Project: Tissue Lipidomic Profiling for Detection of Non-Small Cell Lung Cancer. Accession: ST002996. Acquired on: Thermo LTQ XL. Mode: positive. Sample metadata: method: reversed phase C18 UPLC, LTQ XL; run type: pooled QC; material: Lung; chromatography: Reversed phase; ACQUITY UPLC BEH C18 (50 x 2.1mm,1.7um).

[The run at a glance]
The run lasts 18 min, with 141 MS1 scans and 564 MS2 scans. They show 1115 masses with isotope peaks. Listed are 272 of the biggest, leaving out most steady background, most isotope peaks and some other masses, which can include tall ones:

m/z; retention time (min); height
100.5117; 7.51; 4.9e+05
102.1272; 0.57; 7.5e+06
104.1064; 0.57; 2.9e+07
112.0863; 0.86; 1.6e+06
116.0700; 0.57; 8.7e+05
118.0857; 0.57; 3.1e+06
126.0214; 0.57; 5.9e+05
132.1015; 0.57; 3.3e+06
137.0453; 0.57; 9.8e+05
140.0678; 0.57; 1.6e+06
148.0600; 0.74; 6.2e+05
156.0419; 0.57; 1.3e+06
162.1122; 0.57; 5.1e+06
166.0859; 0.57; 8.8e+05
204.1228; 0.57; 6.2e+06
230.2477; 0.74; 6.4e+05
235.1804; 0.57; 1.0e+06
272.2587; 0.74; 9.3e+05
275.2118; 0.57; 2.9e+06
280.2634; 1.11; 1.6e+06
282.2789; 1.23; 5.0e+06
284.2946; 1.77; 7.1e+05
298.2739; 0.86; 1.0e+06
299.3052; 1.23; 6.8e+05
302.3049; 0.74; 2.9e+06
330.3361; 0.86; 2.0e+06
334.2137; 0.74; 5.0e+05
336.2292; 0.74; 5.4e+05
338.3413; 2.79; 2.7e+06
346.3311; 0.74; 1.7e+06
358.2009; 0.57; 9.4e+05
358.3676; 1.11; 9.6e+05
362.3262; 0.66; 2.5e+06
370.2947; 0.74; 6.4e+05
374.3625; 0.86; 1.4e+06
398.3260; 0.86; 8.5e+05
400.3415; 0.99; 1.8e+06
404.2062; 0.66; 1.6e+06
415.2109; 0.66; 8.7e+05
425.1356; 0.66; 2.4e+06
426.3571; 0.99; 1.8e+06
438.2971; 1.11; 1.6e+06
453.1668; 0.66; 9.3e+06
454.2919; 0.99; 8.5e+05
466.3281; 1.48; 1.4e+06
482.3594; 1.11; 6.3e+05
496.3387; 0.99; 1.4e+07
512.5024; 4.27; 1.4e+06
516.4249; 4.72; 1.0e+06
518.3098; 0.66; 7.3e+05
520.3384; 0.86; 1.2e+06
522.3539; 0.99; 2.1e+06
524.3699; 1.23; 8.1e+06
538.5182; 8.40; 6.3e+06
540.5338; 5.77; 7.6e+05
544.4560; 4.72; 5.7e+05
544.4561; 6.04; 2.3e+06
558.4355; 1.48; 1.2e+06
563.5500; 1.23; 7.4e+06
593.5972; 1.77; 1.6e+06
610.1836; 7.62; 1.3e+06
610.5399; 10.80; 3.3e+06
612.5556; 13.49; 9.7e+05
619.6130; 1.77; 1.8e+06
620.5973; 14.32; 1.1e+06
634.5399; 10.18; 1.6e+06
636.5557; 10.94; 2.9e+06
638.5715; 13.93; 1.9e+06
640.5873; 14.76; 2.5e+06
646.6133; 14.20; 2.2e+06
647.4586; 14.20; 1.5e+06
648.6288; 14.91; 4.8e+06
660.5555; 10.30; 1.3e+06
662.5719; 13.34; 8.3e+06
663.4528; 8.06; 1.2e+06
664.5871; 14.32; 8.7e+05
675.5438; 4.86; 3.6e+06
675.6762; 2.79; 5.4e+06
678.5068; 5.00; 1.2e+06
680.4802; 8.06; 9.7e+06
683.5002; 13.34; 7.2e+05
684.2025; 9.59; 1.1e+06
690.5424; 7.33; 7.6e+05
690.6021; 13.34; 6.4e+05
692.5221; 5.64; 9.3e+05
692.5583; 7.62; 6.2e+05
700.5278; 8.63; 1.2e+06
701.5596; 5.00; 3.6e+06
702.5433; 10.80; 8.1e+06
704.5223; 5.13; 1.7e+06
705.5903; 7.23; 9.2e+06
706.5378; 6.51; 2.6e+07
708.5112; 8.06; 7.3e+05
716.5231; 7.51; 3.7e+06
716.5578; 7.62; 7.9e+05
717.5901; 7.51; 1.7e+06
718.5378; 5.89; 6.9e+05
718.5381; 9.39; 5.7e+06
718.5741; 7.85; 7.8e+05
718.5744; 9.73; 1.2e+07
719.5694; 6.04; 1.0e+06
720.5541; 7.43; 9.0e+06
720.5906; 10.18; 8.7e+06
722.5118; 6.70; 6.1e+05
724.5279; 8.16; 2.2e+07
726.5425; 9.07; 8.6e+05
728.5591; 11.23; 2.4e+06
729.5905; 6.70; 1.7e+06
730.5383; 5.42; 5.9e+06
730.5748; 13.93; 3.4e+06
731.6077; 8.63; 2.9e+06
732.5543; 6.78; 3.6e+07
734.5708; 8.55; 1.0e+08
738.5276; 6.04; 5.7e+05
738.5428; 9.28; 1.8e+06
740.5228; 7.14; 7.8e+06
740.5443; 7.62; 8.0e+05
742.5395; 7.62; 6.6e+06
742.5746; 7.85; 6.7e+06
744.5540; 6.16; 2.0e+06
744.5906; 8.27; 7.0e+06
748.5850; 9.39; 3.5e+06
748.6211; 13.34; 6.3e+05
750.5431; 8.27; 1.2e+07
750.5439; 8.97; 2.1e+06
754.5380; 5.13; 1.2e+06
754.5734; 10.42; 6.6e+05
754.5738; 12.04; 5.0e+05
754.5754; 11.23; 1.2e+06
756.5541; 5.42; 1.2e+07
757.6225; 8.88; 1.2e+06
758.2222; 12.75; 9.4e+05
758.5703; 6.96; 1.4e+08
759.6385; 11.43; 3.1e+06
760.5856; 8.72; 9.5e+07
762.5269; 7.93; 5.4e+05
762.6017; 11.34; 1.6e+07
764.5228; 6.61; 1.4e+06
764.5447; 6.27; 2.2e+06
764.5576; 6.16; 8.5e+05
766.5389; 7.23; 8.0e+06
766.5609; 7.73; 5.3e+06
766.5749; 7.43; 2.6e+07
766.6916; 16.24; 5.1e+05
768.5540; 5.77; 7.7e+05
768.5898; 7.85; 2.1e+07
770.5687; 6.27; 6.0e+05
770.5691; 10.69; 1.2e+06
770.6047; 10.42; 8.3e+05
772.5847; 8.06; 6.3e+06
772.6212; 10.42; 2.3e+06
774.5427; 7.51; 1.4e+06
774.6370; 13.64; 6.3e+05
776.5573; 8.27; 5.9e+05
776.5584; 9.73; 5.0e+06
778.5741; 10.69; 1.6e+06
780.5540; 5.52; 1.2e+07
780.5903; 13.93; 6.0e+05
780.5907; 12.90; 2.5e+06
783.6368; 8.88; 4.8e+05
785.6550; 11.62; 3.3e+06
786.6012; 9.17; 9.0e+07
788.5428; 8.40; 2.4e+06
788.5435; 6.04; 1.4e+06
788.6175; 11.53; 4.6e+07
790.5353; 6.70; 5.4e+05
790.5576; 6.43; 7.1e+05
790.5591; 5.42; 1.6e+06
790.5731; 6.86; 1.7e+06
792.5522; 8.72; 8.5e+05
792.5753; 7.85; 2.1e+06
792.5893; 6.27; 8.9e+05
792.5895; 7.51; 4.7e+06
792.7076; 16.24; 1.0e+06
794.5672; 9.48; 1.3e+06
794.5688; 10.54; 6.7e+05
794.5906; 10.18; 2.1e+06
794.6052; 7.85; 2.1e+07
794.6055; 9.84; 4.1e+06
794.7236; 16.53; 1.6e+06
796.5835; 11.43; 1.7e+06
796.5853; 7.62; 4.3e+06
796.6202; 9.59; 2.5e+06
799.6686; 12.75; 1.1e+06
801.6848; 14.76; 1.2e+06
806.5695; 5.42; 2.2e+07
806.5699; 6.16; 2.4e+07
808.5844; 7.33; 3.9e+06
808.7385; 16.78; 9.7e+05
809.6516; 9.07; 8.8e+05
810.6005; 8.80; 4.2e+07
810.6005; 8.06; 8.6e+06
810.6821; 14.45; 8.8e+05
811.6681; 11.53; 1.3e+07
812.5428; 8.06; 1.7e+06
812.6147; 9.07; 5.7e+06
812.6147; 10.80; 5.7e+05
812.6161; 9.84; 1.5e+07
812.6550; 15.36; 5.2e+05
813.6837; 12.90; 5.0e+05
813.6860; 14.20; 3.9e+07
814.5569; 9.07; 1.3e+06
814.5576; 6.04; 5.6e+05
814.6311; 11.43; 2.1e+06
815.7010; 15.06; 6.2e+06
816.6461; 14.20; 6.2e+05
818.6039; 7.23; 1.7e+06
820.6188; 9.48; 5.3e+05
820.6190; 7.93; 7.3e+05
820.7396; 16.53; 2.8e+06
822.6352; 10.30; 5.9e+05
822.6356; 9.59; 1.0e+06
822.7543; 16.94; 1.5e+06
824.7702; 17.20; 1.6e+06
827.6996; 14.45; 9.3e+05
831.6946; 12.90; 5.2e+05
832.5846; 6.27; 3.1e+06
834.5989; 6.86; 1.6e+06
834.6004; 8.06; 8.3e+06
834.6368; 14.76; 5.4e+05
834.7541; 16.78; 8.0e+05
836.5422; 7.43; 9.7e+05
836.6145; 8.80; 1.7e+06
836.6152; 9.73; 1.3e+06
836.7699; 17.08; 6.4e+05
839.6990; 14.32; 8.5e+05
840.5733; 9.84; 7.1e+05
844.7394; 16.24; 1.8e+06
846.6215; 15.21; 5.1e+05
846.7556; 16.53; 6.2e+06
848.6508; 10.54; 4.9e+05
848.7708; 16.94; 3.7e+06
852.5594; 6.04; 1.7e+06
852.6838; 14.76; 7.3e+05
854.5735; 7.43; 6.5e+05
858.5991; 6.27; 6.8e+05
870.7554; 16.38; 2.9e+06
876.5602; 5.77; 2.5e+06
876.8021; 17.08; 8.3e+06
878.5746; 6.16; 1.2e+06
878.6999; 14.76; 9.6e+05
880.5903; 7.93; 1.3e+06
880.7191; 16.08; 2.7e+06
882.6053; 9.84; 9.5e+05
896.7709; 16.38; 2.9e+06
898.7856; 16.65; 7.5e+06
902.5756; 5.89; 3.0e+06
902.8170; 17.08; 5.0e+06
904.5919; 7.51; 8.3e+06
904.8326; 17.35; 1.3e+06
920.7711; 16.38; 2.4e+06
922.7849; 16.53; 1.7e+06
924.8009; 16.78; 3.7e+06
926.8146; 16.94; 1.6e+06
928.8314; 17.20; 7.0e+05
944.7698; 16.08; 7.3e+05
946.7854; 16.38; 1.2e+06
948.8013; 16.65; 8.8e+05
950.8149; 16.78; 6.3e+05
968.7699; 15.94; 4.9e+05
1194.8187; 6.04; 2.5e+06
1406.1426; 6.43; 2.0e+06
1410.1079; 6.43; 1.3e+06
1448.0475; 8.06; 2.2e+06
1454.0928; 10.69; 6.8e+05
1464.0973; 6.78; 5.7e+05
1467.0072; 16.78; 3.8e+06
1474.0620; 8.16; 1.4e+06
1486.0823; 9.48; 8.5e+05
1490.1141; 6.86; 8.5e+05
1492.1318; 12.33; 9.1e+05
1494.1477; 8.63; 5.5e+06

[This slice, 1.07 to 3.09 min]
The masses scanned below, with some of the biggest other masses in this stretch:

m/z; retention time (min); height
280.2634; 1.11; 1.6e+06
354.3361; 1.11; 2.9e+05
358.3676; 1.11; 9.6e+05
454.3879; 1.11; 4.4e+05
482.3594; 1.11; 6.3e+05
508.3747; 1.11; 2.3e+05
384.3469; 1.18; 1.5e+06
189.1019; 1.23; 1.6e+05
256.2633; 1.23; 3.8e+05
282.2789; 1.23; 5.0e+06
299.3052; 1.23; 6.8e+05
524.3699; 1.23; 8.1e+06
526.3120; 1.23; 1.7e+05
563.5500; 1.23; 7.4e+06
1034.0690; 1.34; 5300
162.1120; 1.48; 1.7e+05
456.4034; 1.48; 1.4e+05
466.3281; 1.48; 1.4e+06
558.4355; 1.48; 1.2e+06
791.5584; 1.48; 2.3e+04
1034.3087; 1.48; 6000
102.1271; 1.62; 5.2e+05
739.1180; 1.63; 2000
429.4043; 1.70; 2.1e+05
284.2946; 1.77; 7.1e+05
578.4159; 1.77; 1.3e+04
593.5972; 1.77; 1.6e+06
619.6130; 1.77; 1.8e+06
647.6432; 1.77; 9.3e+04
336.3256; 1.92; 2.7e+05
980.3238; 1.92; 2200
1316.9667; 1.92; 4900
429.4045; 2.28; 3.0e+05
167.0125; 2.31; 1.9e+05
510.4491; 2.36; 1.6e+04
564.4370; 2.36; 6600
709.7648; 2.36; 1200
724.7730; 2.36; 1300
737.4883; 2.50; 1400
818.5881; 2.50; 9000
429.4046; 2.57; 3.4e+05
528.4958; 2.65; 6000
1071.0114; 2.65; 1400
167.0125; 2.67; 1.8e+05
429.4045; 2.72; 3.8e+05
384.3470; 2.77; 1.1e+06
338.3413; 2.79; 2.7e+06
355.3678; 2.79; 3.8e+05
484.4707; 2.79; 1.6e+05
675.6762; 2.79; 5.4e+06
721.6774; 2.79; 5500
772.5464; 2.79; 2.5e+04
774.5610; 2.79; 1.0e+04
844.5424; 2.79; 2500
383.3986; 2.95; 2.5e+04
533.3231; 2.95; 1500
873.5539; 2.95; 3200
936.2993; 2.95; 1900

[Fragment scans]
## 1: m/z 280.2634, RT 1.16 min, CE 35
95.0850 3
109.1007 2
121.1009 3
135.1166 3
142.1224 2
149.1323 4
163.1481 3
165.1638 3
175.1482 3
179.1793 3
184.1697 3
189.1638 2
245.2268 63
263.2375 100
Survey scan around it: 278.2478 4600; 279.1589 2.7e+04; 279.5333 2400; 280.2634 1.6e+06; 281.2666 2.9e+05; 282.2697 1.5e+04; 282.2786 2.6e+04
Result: Composition C18H34NO+; not identified further.
Peak assignments: 245.2268 C18H29+ loss of H2O + NH3; 263.2375 C18H31O+ loss of NH3

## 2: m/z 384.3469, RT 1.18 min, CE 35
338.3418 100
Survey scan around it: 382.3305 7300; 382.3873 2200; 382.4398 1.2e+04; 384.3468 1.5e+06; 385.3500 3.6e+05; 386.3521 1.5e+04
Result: Composition C23H46NO3+; not identified further.
Peak assignments: 338.3418 C22H44NO+ loss of CH2O2

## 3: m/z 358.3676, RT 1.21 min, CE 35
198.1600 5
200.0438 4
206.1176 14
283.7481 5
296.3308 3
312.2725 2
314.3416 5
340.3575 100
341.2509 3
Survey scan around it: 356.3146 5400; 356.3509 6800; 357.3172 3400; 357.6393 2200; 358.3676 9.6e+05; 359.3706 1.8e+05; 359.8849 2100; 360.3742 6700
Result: Composition C22H48NO2+; not identified further.
Peak assignments: 314.3416 C20H44NO+ loss of C2H4O; 340.3575 C22H46NO+ loss of H2O

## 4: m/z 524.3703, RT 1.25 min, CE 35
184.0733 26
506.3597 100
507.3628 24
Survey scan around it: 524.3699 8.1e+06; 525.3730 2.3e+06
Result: Composition C26H55NO7P+; not identified further. Class: Glycerophospholipids.
Peak assignments: 184.0733 C5H15NO4P+; 506.3597 C26H53NO6P+ loss of H2O

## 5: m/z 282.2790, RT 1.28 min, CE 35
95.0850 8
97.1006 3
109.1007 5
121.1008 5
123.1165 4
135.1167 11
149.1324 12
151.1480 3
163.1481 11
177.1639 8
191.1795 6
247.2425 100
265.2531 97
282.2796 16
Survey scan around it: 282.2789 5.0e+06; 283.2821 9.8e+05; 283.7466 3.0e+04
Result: Composition C18H36NO+; not identified further. May be an in-source fragment.
Peak assignments: 95.0850 C7H11+; 109.1007 C8H13+; 121.1008 C9H13+; 123.1165 C9H15+; 135.1167 C10H15+; 149.1324 C11H17+; 247.2425 C18H31+ loss of H2O + NH3; 265.2531 C18H33O+ loss of NH3; 282.2796 precursor

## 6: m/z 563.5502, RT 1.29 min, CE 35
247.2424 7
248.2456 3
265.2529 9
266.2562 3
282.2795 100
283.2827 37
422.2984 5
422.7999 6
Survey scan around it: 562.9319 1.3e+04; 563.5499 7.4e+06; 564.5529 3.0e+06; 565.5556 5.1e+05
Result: Comes out with scan 5, and together they fit one molecule, C18H35NO, as [M+H]+ there and [2M+H]+ here. The ion is then C36H71N2O2+.
Peak assignments: 247.2424 C18H31+; 265.2529 C18H33O+; 282.2795 C18H36NO+

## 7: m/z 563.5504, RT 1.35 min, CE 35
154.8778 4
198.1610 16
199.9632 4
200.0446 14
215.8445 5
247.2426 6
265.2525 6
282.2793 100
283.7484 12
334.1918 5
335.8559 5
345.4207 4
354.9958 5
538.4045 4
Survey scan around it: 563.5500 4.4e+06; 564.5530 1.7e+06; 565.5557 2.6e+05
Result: Elutes with scan 5, and together they fit one molecule, C18H35NO, as [M+H]+ there and [2M+H]+ here. So this ion is probably C36H71N2O2+.
Peak assignments: 247.2426 C18H31+; 265.2525 C18H33O+; 282.2793 C18H36NO+

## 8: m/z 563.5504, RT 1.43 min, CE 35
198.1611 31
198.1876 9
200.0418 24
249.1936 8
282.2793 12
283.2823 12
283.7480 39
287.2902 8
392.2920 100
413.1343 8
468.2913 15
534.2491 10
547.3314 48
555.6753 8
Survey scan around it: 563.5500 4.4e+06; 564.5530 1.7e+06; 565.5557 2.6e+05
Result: Elutes with scan 5, and the two masses fit one molecule, C18H35NO, as [M+H]+ there and [2M+H]+ here. So this ion is probably C36H71N2O2+.

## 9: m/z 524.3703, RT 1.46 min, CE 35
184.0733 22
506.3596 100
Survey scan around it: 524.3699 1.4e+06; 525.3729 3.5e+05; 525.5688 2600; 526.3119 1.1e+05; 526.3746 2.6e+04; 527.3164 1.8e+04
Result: Composition C26H55NO7P+; not identified further. Class: Glycerophospholipids.
Peak assignments: 184.0733 C5H15NO4P+; 506.3596 C26H53NO6P+ loss of H2O

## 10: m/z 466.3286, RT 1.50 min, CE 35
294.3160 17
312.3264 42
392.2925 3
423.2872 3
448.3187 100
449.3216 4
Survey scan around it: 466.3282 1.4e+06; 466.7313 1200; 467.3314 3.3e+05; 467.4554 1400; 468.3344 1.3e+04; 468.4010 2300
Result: C23H49NO6P+; most likely C23H48NO6P as [M+H]+. No structure assigned. Class: Glycerophospholipids.
Peak assignments: 294.3160 C20H40N+; 312.3264 C20H42NO+; 448.3187 C23H47NO5P+ loss of H2O

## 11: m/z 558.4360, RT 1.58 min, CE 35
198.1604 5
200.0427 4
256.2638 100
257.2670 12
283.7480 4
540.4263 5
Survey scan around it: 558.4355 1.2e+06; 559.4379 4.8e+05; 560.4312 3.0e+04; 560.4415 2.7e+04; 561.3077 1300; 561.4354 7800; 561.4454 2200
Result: Tentative formulas, best first: C31H60NO7+, score 0.80. The first would be C31H59NO7 as [M+H]+. If C31H60NO7+: fragment formulas: 540.4263 C31H58NO6+, 256.2638 C16H34NO+.

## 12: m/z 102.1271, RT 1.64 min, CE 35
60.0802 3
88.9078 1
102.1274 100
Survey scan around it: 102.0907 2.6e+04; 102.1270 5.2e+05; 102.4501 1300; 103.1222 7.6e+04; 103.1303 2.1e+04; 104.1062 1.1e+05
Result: Composition C6H16N+; not identified further. This scan alone may not settle the call.
Peak assignments: 60.0802 C3H10N+ loss of C3H6; 102.1274 precursor

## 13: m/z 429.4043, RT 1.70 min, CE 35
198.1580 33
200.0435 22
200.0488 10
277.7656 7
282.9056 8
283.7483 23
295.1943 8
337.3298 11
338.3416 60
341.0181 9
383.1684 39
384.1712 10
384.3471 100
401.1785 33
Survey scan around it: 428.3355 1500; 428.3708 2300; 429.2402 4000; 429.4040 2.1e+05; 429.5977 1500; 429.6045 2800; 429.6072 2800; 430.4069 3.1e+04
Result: Neutral losses: C2H7N to 384.3471, C3H9NO2 to 338.3416.

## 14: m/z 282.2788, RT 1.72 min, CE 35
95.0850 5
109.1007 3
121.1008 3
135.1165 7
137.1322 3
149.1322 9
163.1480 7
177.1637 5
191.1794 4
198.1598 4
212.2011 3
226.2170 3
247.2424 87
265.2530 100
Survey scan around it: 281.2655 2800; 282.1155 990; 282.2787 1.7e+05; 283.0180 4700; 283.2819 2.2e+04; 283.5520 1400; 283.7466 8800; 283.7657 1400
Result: Composition C18H36NO+; not identified further.
Peak assignments: 95.0850 C7H11+; 135.1165 C10H15+; 149.1322 C11H17+; 247.2424 C18H31+ loss of H2O + NH3; 265.2530 C18H33O+ loss of NH3

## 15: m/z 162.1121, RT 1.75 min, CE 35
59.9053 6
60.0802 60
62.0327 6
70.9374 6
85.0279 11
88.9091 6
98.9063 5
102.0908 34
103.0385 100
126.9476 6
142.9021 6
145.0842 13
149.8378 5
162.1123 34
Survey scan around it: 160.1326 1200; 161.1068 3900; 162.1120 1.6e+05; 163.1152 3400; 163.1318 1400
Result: Tentative composition C7H16NO3+. The call may need more than this one scan.
Peak assignments: 60.0802 C3H10N+; 85.0279 C4H5O2+; 102.0908 C5H12NO+ loss of C2H4O2; 103.0385 C4H7O3+ loss of C3H9N; 162.1123 precursor

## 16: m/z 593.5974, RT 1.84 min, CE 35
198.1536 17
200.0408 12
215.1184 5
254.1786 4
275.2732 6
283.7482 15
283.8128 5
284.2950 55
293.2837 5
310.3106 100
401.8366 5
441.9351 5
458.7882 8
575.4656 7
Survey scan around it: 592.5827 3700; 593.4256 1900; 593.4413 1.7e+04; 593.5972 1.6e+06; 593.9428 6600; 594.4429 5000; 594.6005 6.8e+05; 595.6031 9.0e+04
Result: Tentative composition C38H77N2O2+.
Structure candidates for C38H76N2O2 [M+H]+, most likely first: 48% CCCCCCCCCCCCCCCCCC(=O)NCCNC(=O)CCCCCCCCCCCCCCCCC; 6% CC(C)CCCCCCCCCCCCCCC(=O)NCCNC(=O)CCCCCCCCCCCCCCC(C)C; 46% not listed
Peak assignments: 275.2732 C20H35+; 284.2950 C18H38NO+; 293.2837 C20H37O+; 310.3106 C20H40NO+

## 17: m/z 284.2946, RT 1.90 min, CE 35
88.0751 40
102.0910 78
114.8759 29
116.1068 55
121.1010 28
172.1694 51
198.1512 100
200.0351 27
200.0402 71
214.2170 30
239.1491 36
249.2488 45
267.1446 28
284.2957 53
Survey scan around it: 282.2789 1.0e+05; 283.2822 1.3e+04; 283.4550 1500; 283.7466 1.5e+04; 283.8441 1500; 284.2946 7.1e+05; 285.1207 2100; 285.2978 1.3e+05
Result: Tentative composition C18H38NO+. Some main peaks are unassigned, so the spectrum may be mixed.

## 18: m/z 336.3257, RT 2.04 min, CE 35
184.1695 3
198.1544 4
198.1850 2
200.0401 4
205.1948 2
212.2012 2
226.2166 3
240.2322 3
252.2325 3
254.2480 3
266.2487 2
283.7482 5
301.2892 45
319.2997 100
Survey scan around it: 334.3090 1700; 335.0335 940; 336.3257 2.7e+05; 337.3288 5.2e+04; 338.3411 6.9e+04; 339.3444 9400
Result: Tentative composition C22H42NO+.
Peak assignments: 301.2892 C22H37+ loss of H2O + NH3; 319.2997 C22H39O+ loss of NH3

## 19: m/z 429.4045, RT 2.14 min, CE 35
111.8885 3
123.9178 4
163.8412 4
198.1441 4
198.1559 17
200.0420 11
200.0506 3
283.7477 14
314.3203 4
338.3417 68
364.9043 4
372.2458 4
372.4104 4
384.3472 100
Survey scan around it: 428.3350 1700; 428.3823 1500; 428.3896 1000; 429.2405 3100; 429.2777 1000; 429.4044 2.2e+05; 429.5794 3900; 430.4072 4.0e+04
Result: Neutral losses: C2H7N to 384.3472, C3H9NO2 to 338.3417. Tentative formulas, best first: C25H53N2O3+, score 0.12.

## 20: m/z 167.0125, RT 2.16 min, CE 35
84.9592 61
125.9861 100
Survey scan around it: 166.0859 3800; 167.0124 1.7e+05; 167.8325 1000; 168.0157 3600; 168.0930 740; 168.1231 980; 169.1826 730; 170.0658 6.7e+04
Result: Probably not a sample metabolite as such: calcium adduct ion, CaC5H7N2O2+. This scan alone may not settle the call.

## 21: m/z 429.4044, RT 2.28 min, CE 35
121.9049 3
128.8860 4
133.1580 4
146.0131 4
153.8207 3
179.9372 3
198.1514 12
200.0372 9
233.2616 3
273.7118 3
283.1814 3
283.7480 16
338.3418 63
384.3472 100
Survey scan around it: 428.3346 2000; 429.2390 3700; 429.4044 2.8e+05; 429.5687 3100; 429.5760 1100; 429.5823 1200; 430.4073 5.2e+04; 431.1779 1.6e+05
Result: Neutral losses: C2H7N to 384.3472, C3H9NO2 to 338.3418. Tentative formulas, best first: C25H53N2O3+, score 0.40.

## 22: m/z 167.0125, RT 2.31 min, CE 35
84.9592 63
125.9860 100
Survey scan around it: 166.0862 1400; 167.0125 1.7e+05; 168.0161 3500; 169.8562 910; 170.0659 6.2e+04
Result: Probably not a sample metabolite as such: calcium adduct ion, CaC5H7N2O2+.

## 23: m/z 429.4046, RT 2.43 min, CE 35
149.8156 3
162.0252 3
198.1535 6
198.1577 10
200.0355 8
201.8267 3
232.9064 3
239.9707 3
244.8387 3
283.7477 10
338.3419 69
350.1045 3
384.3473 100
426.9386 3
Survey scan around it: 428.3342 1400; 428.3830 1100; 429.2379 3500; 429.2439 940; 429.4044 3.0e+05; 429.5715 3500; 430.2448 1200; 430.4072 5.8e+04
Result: Neutral losses: C2H7N to 384.3473, C3H9NO2 to 338.3419. Tentative formulas, best first: C25H53N2O3+, score 0.21.

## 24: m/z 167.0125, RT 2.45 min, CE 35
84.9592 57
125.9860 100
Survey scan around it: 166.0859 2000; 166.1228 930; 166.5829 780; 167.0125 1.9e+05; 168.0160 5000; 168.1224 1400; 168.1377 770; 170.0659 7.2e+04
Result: Probably not a sample metabolite as such: calcium adduct ion, CaC5H7N2O2+.

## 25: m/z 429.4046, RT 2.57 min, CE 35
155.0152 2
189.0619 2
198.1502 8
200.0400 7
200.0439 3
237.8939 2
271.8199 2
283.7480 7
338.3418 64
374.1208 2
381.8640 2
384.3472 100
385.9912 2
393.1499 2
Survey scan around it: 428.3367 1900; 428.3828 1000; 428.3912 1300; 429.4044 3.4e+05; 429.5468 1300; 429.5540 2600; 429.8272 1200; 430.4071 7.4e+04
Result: Neutral losses: C2H7N to 384.3472, C3H9NO2 to 338.3418. Tentative formulas, best first: C25H53N2O3+, score 0.32.

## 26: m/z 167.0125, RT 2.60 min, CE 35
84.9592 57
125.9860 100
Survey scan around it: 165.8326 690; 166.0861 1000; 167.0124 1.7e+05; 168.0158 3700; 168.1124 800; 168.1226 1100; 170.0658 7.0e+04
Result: Probably not a sample metabolite as such: calcium adduct ion, CaC5H7N2O2+.

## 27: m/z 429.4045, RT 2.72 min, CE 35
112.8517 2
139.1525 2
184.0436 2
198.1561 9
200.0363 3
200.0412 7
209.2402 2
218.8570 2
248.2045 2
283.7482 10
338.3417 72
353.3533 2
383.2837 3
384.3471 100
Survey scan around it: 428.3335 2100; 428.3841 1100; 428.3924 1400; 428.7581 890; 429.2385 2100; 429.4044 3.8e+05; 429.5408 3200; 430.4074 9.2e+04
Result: Neutral losses: C2H7N to 384.3471, C3H9NO2 to 338.3417. Tentative formulas, best first: C25H53N2O3+, score 0.54. The first would be C25H52N2O3 as [M+H]+. If C25H53N2O3+: assigned product ions: 384.3471 C23H46NO3+, 338.3417 C22H44NO+.

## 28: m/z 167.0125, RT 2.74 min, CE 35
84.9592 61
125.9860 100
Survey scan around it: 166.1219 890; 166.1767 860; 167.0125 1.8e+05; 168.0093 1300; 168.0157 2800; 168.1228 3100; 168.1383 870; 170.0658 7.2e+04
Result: Probably not a sample metabolite as such: calcium adduct ion, CaC5H7N2O2+.

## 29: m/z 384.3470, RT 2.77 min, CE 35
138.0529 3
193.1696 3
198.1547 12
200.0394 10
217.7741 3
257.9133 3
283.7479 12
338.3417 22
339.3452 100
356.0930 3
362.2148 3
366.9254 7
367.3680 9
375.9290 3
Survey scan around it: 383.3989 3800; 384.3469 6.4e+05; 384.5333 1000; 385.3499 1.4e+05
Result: Tentative composition C23H46NO3+. Some main peaks are unassigned, so the spectrum may be mixed.

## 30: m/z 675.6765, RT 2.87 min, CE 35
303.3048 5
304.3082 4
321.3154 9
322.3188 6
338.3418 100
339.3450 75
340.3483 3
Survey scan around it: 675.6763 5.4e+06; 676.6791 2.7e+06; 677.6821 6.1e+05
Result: Tentatively the lipid FA 22:1 amide (C22H43NO, [2M+H]+). This ion alone may not settle the call.
Peak assignments: 303.3048 C22H39+; 321.3154 C22H41O+; 338.3418 C22H44NO+

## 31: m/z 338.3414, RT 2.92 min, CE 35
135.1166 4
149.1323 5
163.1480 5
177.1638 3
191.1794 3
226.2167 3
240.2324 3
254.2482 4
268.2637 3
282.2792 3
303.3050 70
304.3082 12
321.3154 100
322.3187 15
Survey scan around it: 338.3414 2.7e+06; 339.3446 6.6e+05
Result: Comes out with scan 30, and together they fit one molecule, C22H43NO, as [2M+H]+ there and [M+H]+ here. That would make the ion C22H44NO+.
Peak assignments: 135.1166 C10H15+; 149.1323 C11H17+; 163.1480 C12H19+; 254.2482 C16H32NO+ loss of C6H12; 303.3050 C22H39+ loss of H2O + NH3; 321.3154 C22H41O+ loss of NH3

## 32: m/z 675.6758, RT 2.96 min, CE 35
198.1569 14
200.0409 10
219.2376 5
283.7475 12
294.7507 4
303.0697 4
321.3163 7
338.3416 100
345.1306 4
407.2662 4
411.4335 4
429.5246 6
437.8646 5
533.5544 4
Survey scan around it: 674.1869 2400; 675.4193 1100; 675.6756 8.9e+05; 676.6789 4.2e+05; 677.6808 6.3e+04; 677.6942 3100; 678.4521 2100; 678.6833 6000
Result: Tentatively the lipid FA 22:1 amide (C22H43NO, [2M+H]+). This ion alone may not settle the call.
Peak assignments: 321.3163 C22H41O+; 338.3416 C22H44NO+

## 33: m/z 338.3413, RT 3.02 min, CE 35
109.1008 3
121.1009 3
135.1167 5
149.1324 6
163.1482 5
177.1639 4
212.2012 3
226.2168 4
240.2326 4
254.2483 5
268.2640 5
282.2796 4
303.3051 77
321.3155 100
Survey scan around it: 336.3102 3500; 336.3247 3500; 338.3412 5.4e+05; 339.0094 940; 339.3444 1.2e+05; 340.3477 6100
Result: Elutes with scan 30, and the two masses fit one molecule, C22H43NO, as [2M+H]+ there and [M+H]+ here. [M+H]+ of C22H43NO. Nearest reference: FA 22:1 amide; the fit is partial.
Peak assignments: 109.1008 C8H13+; 121.1009 C9H13+; 135.1167 C10H15+; 149.1324 C11H17+; 163.1482 C12H19+; 177.1639 C13H21+; 212.2012 C13H26NO+; 226.2168 C14H28NO+; 240.2326 C15H30NO+ loss of C7H14; 254.2483 C16H32NO+ loss of C6H12; 268.2640 C17H34NO+ loss of C5H10; 282.2796 C18H36NO+ loss of C4H8; 303.3051 C22H39+ loss of H2O + NH3; 321.3155 C22H41O+ loss of NH3

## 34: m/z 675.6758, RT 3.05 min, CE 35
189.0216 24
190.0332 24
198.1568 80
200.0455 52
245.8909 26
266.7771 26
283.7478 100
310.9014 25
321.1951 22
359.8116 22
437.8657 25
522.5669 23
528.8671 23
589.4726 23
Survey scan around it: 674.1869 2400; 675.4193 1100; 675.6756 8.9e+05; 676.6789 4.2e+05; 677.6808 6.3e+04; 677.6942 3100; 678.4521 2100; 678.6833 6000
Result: Tentative composition C44H87N2O2+. This ion alone may not settle the call. Some main peaks are unassigned, so the spectrum may be mixed.

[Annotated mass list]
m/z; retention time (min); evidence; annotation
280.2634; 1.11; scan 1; C18H34NO+
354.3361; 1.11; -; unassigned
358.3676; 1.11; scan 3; C22H48NO2+
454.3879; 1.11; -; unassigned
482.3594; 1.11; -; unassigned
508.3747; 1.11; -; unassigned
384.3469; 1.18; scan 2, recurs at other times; C23H46NO3+ (perhaps background, or a peak's tail)
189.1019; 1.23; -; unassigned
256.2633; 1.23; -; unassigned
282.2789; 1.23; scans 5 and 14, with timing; C18H36NO+, probably an in-source fragment of the molecule that gives 563.5500 (C36H71N2O2+)
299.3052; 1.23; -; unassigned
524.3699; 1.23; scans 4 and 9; C26H55NO7P+
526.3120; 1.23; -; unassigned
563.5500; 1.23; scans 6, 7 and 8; C36H71N2O2+
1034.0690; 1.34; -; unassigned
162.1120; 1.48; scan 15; tentatively C7H16NO3+
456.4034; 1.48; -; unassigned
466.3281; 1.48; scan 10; probably C23H48NO6P [M+H]+
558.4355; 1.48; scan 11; unassigned
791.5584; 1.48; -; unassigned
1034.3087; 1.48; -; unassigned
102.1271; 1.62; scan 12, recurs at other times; probably C6H16N+ (perhaps background, or a peak's tail)
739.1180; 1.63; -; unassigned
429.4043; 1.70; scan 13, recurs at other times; unassigned (perhaps background, or a peak's tail)
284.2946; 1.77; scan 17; tentatively C18H38NO+ (the spectrum may be mixed)
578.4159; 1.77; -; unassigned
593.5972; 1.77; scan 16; tentatively C38H77N2O2+
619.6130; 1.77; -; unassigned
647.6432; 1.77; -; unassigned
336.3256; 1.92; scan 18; tentatively C22H42NO+
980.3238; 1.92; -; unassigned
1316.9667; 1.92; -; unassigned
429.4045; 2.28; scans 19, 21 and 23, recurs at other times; unassigned (perhaps background, or a peak's tail)
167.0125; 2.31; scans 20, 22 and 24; probably a calcium adduct ion
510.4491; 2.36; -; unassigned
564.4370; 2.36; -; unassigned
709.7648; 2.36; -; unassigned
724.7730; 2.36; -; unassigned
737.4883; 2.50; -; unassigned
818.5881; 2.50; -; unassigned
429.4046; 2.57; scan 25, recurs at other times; unassigned (perhaps background, or a peak's tail)
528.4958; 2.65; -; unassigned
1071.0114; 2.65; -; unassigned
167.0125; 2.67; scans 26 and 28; probably a calcium adduct ion
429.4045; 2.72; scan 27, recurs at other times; unassigned (perhaps background, or a peak's tail)
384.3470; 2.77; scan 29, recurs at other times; tentatively C23H46NO3+ (the spectrum may be mixed) (perhaps background, or a peak's tail)
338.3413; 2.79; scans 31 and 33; tentatively FA 22:1 amide or an isomer, C22H43NO [M+H]+, usually a lab contaminant
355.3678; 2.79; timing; probably [M+NH4]+ of the molecule that gives 338.3413 (tentatively FA 22:1 amide or an isomer), usually a lab contaminant
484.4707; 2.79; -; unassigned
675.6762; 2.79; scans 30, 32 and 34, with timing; probably [2M+H]+ of the molecule that gives 338.3413 (tentatively FA 22:1 amide or an isomer), usually a lab contaminant
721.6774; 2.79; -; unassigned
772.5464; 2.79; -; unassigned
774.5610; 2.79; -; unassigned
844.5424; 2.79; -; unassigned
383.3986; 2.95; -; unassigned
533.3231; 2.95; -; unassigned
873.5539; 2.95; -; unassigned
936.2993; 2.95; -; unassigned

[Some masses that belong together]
- At 2.79 min, 3 masses probably come from one molecule, tentatively FA 22:1 amide or an isomer (C22H43NO), usually a lab contaminant: 338.3413 [M+H]+, 355.3678 [M+NH4]+ and 675.6762 [2M+H]+.